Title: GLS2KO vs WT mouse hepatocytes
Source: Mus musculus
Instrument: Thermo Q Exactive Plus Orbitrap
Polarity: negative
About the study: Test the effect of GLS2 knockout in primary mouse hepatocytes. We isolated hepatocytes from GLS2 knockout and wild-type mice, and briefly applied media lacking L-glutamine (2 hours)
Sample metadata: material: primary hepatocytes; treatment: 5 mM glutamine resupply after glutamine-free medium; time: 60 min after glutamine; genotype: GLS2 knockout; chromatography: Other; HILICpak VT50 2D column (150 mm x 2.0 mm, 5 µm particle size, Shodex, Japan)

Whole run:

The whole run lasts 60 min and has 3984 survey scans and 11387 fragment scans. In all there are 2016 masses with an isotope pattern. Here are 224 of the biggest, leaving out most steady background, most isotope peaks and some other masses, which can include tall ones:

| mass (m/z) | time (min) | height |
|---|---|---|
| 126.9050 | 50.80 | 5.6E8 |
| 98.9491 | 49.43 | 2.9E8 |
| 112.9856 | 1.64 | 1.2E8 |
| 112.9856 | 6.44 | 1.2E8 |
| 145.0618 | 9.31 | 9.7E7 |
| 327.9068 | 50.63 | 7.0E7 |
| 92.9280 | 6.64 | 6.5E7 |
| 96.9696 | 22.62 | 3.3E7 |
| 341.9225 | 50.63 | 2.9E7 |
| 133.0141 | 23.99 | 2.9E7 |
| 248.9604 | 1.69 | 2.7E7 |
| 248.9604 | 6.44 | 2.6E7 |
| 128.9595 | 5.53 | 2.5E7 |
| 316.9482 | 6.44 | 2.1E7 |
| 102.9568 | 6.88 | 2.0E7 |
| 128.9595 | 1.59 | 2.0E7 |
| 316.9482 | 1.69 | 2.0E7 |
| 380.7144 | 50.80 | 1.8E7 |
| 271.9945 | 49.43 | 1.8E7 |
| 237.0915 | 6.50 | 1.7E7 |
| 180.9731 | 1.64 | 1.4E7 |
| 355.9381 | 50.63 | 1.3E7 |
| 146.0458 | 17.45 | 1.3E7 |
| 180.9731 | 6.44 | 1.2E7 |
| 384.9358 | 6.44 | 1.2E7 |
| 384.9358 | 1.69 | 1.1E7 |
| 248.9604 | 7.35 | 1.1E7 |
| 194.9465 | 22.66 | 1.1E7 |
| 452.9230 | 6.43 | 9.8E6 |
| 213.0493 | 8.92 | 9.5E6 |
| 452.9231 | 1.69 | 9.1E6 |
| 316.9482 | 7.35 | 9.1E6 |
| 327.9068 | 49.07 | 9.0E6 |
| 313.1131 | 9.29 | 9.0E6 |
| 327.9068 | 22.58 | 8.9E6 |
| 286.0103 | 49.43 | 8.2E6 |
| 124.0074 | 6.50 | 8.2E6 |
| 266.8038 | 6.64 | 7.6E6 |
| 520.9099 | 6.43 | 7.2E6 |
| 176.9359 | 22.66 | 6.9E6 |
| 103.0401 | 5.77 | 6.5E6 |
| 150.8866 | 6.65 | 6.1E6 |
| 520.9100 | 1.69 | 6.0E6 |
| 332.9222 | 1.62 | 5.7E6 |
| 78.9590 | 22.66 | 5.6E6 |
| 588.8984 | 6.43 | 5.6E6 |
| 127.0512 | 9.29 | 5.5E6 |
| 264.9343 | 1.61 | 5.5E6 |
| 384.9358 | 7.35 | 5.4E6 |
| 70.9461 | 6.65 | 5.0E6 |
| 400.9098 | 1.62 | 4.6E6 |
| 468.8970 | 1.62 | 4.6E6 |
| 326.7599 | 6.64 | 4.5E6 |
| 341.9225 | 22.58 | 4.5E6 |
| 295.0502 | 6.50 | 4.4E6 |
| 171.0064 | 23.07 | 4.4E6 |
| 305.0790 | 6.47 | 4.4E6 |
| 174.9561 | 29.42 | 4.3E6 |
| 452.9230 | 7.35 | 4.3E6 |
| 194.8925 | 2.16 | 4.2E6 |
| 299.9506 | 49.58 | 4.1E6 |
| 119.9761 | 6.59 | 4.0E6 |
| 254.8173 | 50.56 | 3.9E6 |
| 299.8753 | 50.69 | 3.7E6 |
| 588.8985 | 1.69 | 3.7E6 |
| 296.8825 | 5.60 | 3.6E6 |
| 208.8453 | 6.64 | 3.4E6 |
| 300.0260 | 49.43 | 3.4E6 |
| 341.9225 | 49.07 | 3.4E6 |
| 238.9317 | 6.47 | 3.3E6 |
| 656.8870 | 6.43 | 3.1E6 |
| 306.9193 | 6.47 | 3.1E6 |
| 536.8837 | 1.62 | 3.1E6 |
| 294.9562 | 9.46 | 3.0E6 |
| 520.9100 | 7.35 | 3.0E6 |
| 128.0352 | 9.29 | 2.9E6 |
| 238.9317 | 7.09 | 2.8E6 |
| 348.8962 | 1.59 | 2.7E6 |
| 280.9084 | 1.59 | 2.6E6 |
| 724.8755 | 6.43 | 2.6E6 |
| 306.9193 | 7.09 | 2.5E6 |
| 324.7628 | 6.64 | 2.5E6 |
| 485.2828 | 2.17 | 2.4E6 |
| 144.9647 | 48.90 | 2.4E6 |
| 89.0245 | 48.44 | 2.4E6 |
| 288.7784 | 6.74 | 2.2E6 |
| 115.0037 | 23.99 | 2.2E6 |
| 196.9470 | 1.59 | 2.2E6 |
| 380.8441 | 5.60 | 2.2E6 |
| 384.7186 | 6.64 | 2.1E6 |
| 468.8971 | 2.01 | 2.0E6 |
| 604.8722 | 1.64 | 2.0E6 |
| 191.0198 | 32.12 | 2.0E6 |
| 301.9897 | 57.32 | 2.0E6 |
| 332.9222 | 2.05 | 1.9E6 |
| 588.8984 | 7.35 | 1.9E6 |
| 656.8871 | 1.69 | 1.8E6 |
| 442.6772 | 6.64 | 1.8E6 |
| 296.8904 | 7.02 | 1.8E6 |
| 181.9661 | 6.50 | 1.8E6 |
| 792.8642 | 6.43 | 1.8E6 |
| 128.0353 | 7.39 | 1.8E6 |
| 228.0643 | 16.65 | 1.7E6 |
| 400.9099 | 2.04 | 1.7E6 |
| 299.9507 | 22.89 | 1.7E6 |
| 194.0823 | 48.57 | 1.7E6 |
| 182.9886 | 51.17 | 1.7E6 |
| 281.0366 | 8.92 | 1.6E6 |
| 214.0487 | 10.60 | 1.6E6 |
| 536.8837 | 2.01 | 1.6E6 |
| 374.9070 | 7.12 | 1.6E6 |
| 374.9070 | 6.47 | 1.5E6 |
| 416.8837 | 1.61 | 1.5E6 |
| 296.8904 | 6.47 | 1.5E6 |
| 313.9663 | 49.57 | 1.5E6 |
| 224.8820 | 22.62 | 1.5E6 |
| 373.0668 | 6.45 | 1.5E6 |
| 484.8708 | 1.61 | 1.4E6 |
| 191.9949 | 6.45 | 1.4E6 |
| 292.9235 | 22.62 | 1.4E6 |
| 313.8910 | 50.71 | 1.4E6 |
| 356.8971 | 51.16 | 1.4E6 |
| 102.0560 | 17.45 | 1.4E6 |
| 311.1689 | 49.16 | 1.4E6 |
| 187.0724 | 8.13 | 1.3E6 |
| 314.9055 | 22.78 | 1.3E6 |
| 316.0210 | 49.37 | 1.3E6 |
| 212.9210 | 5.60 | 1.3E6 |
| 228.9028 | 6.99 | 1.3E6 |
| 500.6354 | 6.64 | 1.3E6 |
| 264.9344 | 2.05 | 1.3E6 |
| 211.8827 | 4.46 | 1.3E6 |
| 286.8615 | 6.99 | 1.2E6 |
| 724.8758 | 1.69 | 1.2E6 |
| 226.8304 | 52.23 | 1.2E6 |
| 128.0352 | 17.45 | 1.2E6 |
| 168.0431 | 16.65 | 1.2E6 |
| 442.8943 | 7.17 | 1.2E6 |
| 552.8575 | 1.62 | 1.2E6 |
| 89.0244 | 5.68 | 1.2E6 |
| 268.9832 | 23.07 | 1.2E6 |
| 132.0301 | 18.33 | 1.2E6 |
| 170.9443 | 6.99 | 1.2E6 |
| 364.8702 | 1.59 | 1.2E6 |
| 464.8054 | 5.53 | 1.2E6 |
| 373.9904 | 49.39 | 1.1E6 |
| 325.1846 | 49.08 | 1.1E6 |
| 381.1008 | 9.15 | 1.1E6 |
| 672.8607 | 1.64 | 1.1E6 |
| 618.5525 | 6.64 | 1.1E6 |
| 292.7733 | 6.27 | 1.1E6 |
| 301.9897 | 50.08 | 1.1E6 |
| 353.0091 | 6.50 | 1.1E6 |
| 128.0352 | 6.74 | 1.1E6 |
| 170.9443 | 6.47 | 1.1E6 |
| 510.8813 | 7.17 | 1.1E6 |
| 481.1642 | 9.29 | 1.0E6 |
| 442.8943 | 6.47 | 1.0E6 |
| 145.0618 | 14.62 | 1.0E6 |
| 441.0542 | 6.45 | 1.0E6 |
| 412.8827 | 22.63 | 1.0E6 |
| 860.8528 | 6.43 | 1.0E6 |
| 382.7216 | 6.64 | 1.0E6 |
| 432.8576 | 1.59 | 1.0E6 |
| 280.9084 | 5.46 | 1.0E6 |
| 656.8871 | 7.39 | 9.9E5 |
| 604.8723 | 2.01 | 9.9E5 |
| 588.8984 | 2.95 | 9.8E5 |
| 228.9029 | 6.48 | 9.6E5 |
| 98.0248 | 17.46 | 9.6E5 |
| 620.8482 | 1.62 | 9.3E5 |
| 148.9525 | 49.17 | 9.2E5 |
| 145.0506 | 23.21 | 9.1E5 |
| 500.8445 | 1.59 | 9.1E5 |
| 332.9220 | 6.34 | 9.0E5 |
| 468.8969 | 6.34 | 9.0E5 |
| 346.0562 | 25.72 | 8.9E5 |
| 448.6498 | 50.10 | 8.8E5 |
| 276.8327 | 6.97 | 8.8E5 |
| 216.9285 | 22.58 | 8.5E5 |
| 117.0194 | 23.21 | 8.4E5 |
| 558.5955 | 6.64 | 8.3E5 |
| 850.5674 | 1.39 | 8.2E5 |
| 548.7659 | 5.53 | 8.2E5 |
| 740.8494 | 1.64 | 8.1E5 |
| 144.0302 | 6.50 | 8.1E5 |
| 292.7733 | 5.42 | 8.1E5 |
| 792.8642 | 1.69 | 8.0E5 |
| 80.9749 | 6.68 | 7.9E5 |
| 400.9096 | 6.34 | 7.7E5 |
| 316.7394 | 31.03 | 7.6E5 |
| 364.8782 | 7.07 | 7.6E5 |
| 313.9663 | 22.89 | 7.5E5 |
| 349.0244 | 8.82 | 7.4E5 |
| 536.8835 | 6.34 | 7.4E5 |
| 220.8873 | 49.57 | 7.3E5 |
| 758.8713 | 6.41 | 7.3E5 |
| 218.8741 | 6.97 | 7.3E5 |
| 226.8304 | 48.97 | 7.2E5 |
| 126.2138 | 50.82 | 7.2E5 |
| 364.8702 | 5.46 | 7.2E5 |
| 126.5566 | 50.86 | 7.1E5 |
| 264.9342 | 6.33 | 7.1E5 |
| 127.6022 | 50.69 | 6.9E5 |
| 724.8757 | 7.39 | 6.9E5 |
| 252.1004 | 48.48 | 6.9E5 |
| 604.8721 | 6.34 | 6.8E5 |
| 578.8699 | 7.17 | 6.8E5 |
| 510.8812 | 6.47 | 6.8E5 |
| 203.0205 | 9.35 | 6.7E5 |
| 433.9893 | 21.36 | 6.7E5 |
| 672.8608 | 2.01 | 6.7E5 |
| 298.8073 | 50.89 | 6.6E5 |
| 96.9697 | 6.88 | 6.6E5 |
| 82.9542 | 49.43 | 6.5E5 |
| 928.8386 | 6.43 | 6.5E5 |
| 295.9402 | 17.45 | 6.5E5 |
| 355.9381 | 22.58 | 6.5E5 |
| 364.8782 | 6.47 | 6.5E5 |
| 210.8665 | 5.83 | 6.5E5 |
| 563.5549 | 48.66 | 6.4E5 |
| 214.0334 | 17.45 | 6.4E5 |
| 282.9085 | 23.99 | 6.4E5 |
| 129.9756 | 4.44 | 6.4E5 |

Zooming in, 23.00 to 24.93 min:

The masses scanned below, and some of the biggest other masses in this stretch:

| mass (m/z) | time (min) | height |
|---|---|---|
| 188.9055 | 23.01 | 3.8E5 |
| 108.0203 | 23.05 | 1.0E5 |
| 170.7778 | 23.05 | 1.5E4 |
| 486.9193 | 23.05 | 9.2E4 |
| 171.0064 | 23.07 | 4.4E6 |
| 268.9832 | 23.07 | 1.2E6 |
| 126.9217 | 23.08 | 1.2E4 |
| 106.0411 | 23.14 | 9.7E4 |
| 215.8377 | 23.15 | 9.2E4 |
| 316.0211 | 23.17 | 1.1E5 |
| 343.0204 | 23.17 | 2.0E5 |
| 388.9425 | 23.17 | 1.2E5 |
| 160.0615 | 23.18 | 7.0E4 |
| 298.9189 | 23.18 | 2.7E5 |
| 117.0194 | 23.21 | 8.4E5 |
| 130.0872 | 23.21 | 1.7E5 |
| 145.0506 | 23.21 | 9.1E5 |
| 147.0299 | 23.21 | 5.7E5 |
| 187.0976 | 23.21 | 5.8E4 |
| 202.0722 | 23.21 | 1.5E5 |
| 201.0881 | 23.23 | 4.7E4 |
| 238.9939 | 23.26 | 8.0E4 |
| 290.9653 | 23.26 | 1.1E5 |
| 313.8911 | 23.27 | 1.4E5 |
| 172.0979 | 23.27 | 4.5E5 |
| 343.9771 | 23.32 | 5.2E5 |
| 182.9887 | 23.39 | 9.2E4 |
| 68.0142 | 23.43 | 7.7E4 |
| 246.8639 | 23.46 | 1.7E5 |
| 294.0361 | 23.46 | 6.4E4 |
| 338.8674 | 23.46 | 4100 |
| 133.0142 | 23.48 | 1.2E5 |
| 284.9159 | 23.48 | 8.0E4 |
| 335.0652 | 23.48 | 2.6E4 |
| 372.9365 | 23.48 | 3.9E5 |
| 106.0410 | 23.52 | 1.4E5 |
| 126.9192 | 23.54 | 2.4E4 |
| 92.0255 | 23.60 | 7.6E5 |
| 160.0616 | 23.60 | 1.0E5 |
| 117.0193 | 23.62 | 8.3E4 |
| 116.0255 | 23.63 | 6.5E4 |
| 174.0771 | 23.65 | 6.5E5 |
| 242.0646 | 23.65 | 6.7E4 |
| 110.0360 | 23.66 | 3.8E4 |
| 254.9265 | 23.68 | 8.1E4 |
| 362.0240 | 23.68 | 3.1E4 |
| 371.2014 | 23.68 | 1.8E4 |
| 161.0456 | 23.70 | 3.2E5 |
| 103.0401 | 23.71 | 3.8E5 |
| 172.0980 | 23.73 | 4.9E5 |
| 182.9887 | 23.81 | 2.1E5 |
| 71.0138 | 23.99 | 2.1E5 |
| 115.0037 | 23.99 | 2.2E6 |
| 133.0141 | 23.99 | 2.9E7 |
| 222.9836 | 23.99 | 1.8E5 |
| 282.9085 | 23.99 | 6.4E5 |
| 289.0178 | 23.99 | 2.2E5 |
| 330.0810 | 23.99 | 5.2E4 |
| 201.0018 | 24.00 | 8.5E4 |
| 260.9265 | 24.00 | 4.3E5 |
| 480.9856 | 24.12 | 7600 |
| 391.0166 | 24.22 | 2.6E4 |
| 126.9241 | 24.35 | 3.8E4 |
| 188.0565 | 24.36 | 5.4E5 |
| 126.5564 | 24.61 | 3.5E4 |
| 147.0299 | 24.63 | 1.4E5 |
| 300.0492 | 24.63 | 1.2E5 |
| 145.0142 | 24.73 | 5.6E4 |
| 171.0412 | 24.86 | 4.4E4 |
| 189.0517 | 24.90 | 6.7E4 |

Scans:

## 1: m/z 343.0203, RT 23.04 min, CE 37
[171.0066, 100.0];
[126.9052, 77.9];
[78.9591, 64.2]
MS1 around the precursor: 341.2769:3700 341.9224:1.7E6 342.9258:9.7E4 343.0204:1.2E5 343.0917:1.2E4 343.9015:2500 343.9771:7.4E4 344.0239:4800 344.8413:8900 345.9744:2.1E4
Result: Reads as inorganic or metal-containing ion. (p = 0.80)

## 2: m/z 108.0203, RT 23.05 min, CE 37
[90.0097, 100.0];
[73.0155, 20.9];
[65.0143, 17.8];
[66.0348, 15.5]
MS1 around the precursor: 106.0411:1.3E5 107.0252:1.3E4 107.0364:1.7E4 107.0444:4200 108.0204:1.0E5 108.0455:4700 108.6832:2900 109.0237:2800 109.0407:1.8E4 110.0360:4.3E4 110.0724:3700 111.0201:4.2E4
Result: Ion C4H2N3O-, likely [M-H]- of C4H3N3O; structure open. (p = 0.98).
Structure candidates for C4H3N3O [M-H]-, most likely first:
2-[amino(hydroxy)methylidene]propanedinitrile, N#CC(C#N)=C(N)O 0.20
N#CCC(C#N)=NO (in silico) 0.11
2-[(hydroxyamino)methylidene]propanedinitrile, N#CC(C#N)=CNO 0.07
something else 0.62
Annotated peaks:
m/z 65.0143 C3HN2-
m/z 90.0097 C4N3-

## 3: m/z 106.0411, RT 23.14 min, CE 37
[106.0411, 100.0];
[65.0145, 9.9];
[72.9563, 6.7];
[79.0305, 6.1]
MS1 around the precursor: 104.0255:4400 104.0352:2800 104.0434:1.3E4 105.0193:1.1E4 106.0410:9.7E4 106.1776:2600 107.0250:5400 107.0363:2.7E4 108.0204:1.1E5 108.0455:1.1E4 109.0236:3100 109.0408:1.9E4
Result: Ion formula C5H4N3-; adduct and structure open. (p = 0.98).
Annotated peaks:
m/z 65.0145 C3HN2-
m/z 79.0305 C4H3N2-
m/z 106.0411 C5H4N3- precursor

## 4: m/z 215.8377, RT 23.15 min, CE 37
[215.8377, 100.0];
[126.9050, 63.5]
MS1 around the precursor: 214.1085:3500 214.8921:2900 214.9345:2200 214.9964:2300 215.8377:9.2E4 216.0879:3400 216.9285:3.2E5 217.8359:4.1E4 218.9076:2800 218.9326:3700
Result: Reads as inorganic or metal-containing ion. (p = 0.65)

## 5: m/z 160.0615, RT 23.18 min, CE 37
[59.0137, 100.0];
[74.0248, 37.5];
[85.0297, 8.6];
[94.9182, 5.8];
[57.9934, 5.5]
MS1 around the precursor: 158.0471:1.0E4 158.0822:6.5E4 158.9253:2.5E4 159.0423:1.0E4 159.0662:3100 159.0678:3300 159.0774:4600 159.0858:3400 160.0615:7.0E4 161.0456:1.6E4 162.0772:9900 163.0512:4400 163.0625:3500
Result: Ion formula C6H10NO4-; adduct and structure open. (p = 1.00).
Annotated peaks:
m/z 57.9934 CNO2-
m/z 59.0137 C2H3O2-
m/z 74.0248 C2H4NO2-
m/z 85.0297 C4H5O2-

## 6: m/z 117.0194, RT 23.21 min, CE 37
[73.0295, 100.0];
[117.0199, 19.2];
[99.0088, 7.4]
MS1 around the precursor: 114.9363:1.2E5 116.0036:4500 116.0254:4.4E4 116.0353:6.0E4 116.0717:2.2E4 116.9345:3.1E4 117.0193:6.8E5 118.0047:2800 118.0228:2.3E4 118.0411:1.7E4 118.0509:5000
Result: Ion C4H5O4-, likely [M-H]- of C4H6O4; structure open. (p = 0.98).
Structure candidates for C4H6O4 [M-H]-, most likely first:
Succinic acid, O=C(O)CCC(=O)O 0.48
3-Methoxy-3-oxopropanoic acid, COC(=O)CC(=O)O 0.04
something else 0.48
Annotated peaks:
m/z 73.0295 C3H5O2-
m/z 99.0088 C4H3O3-
m/z 117.0199 C4H5O4- precursor

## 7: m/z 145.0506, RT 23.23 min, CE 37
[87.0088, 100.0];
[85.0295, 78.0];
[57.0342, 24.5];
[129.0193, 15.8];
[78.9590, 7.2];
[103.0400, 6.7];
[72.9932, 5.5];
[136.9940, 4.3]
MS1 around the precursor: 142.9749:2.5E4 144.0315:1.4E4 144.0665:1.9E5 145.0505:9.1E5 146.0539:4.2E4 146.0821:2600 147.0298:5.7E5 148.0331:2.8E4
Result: Ion formula C6H9O4-; adduct and structure open. (p = 1.00).
Annotated peaks:
m/z 57.0342 C3H5O-
m/z 72.9932 C2HO3-
m/z 85.0295 C4H5O2-
m/z 87.0088 C3H3O3-
m/z 103.0400 C4H7O3-
m/z 129.0193 C5H5O4-

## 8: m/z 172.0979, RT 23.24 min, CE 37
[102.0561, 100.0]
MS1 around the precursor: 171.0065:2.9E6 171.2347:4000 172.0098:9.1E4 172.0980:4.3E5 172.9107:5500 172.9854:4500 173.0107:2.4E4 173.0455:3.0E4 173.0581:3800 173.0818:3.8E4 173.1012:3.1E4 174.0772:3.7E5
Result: Ion C8H14NO3-, likely [M-H]- of C8H15NO3; structure open. (p = 0.98).
Annotated peaks:
m/z 102.0561 C4H8NO2-

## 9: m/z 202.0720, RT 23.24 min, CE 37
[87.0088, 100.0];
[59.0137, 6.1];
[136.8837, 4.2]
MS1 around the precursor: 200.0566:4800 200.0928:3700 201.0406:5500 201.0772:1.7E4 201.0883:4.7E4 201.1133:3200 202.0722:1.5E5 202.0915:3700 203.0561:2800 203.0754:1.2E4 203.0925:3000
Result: Ion formula C8H12NO5-; adduct and structure open. (p = 0.97).
Annotated peaks:
m/z 59.0137 C2H3O2-
m/z 87.0088 C3H3O3-

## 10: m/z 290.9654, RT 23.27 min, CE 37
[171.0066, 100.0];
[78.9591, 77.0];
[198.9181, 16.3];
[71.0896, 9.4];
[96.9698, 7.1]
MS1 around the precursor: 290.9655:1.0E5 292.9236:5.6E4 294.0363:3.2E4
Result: Tentative composition C3H10NaO10P2-. This ion alone may not settle the call. Some main peaks are unassigned, so the spectrum may be mixed.

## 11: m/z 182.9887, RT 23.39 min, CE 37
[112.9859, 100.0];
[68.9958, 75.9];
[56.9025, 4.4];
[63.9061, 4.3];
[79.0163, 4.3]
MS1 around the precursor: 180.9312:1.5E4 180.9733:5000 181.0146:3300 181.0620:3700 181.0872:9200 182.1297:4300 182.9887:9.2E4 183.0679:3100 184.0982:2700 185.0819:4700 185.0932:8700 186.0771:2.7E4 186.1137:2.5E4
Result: Ion formula C3HF6O2-; adduct and structure open. (p = 1.00).
Annotated peaks:
m/z 68.9958 CF3-
m/z 112.9859 C2F3O2-

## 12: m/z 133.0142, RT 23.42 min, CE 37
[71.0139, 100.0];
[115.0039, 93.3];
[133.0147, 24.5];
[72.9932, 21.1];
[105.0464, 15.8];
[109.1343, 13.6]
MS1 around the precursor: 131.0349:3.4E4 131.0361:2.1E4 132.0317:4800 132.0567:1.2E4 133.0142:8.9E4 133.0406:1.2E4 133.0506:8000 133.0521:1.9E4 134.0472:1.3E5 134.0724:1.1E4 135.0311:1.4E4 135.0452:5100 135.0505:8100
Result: Ion formula C4H5O5-; adduct and structure open. (p = 1.00).
Annotated peaks:
m/z 71.0139 C3H3O2-
m/z 72.9932 C2HO3-
m/z 115.0039 C4H3O4-
m/z 133.0147 C4H5O5- precursor

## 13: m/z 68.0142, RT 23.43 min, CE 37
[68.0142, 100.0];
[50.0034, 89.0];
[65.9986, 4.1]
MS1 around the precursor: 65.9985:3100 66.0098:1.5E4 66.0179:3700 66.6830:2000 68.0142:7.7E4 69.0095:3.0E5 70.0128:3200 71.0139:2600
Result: Tentative composition C3H2NO-. This ion alone may not settle the call. (p = 0.74).
Annotated peaks:
m/z 50.0034 C3N-
m/z 68.0142 C3H2NO- precursor

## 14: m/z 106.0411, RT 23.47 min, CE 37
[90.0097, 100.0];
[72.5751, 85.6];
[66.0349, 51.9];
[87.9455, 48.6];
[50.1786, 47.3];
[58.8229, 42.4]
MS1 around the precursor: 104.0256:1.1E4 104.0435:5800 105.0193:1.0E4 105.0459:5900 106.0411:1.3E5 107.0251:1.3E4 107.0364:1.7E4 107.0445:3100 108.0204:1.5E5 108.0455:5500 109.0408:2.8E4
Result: Ion formula C5H4N3-; adduct and structure open. Some main peaks are unassigned, so the spectrum may be mixed.

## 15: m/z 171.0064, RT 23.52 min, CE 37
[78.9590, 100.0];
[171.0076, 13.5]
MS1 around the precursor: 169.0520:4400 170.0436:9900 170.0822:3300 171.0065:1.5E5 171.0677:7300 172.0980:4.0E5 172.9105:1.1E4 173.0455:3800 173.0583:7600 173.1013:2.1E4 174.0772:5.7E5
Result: Ion C3H8O6P-, likely [M-H]- of C3H9O6P; structure open. (p = 0.95).
Structure candidates for C3H9O6P [M-H]-, most likely first:
Glycerol 3-phosphate, O=P(O)(O)OCC(O)CO 0.40
1,1-dihydroxypropan-2-yl dihydrogen phosphate, CC(OP(=O)(O)O)C(O)O 0.14
Glycerol 2-phosphate, O=P(O)(O)OC(CO)CO 0.12
something else 0.34
Annotated peaks:
m/z 78.9590 O3P-
m/z 171.0076 C3H8O6P- precursor

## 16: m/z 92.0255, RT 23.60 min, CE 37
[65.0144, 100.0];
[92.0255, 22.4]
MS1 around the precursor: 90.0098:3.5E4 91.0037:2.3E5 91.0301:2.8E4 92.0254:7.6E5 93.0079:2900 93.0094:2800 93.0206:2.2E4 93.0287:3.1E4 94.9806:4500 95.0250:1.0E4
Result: Ion C4H2N3-, likely [M-H]- of C4H3N3; structure open. (p = 0.99).
Structure candidates for C4H3N3 [M-H]-, most likely first:
2-(aminomethylidene)propanedinitrile, N#CC(C#N)=CN 0.47
2-aminobut-2-enedinitrile, N#CC=C(N)C#N 0.05
1H-pyrazole-4-carbonitrile, N#Cc1cn[nH]c1 0.04
something else 0.44
Annotated peaks:
m/z 65.0144 C3HN2-
m/z 92.0255 C4H2N3- precursor

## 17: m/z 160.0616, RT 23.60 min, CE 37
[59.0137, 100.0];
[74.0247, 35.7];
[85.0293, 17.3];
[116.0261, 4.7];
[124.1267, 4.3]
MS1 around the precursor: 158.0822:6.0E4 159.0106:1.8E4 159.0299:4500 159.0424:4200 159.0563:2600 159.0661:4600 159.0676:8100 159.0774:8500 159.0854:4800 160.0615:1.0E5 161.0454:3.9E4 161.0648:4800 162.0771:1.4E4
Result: Ion formula C6H10NO4-; adduct and structure open. (p = 1.00).
Annotated peaks:
m/z 59.0137 C2H3O2-
m/z 74.0247 C2H4NO2-
m/z 85.0293 C4H5O2-

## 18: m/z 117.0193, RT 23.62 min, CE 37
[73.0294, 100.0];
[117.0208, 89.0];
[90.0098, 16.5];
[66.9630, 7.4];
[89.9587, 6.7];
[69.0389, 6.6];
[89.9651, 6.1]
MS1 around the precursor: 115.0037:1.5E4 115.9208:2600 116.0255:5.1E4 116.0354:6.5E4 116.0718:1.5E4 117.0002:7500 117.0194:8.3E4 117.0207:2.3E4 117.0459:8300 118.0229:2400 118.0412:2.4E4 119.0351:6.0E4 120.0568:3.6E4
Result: Ion formula C4H5O4-; adduct and structure open. (p = 1.00).
Annotated peaks:
m/z 73.0294 C3H5O2-

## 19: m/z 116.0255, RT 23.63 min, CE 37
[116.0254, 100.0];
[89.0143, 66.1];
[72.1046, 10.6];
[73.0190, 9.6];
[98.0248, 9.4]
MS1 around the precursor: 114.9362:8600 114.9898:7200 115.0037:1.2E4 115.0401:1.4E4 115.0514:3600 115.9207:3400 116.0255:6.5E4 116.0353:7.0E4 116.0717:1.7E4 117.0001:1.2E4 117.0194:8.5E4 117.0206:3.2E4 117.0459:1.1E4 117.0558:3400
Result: Ion C6H2N3-, likely [M-H]- of C6H3N3; structure open. (p = 0.90) The spectrum may be mixed.

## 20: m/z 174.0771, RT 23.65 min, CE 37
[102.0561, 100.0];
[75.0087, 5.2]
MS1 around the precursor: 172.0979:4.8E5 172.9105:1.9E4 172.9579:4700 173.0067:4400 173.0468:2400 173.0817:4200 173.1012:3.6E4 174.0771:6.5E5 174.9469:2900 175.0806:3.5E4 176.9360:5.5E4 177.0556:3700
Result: Ion C7H12NO4-, likely [M-H]- of C7H13NO4; structure open. (p = 0.98).
Annotated peaks:
m/z 75.0087 C2H3O3-
m/z 102.0561 C4H8NO2-

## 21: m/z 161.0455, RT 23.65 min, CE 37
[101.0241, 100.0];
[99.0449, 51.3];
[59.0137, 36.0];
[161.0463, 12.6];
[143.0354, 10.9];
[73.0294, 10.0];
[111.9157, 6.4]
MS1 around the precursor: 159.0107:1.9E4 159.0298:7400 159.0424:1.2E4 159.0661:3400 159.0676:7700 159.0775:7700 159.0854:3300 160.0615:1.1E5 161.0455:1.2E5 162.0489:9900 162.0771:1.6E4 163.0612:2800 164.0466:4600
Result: Ion formula C6H9O5-; adduct and structure open. (p = 1.00).
Annotated peaks:
m/z 59.0137 C2H3O2-
m/z 73.0294 C3H5O2-
m/z 99.0449 C5H7O2-
m/z 101.0241 C4H5O3-
m/z 143.0354 C6H7O4-
m/z 161.0463 C6H9O5- precursor

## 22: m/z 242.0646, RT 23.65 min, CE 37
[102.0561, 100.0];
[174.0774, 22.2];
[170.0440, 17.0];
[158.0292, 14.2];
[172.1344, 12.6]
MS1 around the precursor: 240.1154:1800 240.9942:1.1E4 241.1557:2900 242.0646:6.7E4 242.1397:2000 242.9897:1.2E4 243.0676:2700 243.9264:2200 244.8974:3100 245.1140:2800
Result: Ion C8H13NNaO6-, likely [M-H+HCOONa]- of C7H13NO4; structure open. This ion alone may not settle the call. (p = 0.92).
Annotated peaks:
m/z 102.0561 C4H8NO2-
m/z 170.0440 C5H9NNaO4-
m/z 174.0774 C7H12NO4-

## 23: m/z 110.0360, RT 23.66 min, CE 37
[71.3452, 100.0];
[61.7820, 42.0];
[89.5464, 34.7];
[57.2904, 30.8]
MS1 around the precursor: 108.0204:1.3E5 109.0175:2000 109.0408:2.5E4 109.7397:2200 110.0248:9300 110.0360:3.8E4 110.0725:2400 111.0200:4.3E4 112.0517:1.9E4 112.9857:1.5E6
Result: Tentative composition C4H4N3O-. This ion alone may not settle the call. Some main peaks are unassigned, so the spectrum may be mixed.

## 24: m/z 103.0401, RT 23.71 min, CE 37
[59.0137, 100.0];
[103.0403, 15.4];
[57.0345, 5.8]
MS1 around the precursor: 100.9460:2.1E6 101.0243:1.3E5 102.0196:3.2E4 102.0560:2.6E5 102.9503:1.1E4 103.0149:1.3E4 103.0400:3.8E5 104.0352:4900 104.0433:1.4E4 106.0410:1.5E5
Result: Ion formula C4H7O3-; adduct and structure open. (p = 1.00).
Annotated peaks:
m/z 57.0345 C3H5O-
m/z 59.0137 C2H3O2-
m/z 103.0403 C4H7O3- precursor

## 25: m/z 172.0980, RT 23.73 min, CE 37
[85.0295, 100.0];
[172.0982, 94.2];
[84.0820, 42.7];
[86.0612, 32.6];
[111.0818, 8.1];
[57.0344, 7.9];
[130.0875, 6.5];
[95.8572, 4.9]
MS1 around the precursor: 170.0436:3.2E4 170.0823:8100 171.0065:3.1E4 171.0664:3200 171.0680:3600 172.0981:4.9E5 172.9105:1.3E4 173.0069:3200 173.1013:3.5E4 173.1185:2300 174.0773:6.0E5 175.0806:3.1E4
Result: Ion formula C8H14NO3-; adduct and structure open. (p = 1.00).
Annotated peaks:
m/z 57.0344 C3H5O-
m/z 84.0820 C5H10N-
m/z 85.0295 C4H5O2-
m/z 86.0612 C4H8NO-
m/z 111.0818 C7H11O-
m/z 130.0875 C6H12NO2-
m/z 172.0982 C8H14NO3- precursor

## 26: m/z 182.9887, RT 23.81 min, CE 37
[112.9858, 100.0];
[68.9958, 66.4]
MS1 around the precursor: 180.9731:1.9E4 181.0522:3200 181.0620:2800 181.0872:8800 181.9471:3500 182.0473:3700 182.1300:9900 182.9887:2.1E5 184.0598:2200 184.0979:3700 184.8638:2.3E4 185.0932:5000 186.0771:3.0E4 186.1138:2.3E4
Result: Ion formula C3HF6O2-; adduct and structure open. (p = 1.00).
Annotated peaks:
m/z 68.9958 CF3-
m/z 112.9858 C2F3O2-

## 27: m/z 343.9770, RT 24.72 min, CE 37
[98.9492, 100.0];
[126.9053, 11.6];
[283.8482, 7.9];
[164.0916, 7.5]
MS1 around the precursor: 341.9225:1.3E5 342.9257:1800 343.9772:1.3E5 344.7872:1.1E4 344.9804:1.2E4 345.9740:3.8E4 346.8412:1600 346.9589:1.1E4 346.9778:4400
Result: Reads as inorganic or metal-containing ion. (p = 0.65)

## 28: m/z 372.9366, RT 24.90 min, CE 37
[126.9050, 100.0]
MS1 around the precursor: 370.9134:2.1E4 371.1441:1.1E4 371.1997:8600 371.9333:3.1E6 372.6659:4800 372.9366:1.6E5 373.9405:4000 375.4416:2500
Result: Reads as inorganic or metal-containing ion. (p = 0.65)

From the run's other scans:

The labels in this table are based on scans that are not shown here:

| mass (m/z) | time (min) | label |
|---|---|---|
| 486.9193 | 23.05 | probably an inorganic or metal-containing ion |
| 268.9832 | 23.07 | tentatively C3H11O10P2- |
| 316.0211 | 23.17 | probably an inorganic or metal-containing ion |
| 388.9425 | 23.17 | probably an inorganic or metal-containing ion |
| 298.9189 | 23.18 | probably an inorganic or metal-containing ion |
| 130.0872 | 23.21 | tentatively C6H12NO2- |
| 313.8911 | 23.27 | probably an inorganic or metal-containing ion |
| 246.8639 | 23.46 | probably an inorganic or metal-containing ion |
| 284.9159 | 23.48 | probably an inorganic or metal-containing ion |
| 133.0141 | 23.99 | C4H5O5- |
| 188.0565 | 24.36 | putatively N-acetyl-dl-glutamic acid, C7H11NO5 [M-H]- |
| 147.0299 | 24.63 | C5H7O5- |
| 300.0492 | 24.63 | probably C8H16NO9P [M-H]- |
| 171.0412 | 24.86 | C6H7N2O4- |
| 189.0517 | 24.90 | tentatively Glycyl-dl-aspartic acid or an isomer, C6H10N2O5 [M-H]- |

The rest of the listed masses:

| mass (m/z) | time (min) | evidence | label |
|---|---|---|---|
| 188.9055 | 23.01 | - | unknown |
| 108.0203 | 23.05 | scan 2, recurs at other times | probably C4H3N3O [M-H]- (perhaps background, or a peak's tail) |
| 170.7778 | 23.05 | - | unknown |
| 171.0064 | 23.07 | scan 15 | probably C3H9O6P [M-H]- |
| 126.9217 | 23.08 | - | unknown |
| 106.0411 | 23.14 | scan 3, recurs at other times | C5H4N3- (perhaps background, or a peak's tail) |
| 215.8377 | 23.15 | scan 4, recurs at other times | probably an inorganic or metal-containing ion (perhaps background, or a peak's tail) |
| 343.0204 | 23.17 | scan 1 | probably an inorganic or metal-containing ion |
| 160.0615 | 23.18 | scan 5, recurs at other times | C6H10NO4- (perhaps background, or a peak's tail) |
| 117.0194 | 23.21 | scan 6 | probably C4H6O4 [M-H]- |
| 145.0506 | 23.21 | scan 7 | C6H9O4- |
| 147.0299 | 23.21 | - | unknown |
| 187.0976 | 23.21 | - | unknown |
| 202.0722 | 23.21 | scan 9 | C8H12NO5- |
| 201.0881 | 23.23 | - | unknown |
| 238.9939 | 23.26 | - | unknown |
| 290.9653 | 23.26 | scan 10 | tentatively C3H10NaO10P2- (the spectrum may be mixed) |
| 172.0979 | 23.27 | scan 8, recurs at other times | probably C8H15NO3 [M-H]- (perhaps background, or a peak's tail) |
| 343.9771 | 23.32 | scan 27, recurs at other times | probably an inorganic or metal-containing ion (perhaps background, or a peak's tail) |
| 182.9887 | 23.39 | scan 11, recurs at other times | C3HF6O2- (perhaps background, or a peak's tail) |
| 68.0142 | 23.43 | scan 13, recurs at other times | tentatively C3H2NO- (perhaps background, or a peak's tail) |
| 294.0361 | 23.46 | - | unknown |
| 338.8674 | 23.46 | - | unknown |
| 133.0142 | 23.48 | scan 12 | C4H5O5- |
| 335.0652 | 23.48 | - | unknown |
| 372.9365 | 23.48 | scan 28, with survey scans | probably an isotope peak of 371.9332 |
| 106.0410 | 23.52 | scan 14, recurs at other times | probably C5H4N3- (the spectrum may be mixed) (perhaps background, or a peak's tail) |
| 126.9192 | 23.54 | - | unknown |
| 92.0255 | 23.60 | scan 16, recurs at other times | probably C4H3N3 [M-H]- (perhaps background, or a peak's tail) |
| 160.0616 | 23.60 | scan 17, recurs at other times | C6H10NO4- (perhaps background, or a peak's tail) |
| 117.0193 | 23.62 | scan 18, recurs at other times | C4H5O4- (perhaps background, or a peak's tail) |
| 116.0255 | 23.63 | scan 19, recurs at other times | probably C6H3N3 [M-H]- (the spectrum may be mixed) (perhaps background, or a peak's tail) |
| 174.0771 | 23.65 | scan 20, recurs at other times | probably C7H13NO4 [M-H]- (perhaps background, or a peak's tail) |
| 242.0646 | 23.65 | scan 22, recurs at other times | probably C7H13NO4 [M-H+HCOONa]- (perhaps background, or a peak's tail) |
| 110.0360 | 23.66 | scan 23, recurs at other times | tentatively C4H4N3O- (the spectrum may be mixed) (perhaps background, or a peak's tail) |
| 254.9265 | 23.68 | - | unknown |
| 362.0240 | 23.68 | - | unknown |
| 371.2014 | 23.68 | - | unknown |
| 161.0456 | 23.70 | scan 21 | C6H9O5- |
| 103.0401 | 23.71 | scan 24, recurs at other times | C4H7O3- (perhaps background, or a peak's tail) |
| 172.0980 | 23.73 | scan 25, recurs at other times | C8H14NO3- (perhaps background, or a peak's tail) |
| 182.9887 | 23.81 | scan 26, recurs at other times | C3HF6O2- (perhaps background, or a peak's tail) |
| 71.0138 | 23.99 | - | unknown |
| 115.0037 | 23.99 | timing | probably [M-H-H2O]- of the molecule that gives 133.0141 (C4H6O5) |
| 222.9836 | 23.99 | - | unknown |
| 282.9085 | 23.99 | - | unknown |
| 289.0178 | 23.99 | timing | probably [2M+Na-2H]- of the molecule that gives 133.0141 (C4H6O5) |
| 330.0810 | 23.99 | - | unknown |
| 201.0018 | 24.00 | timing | probably [M-H+HCOONa]- of the molecule that gives 133.0141 (C4H6O5) |
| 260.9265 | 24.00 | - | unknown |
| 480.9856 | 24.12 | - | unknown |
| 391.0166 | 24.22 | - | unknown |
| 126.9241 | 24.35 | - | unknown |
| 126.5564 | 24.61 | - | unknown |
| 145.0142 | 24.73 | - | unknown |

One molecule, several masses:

- At 23.99 min, 4 masses probably come from one molecule, C4H6O5: 133.0141 [M-H]-, 201.0018 [M-H+HCOONa]-, 115.0037 [M-H-H2O]- and 289.0178 [2M+Na-2H]-.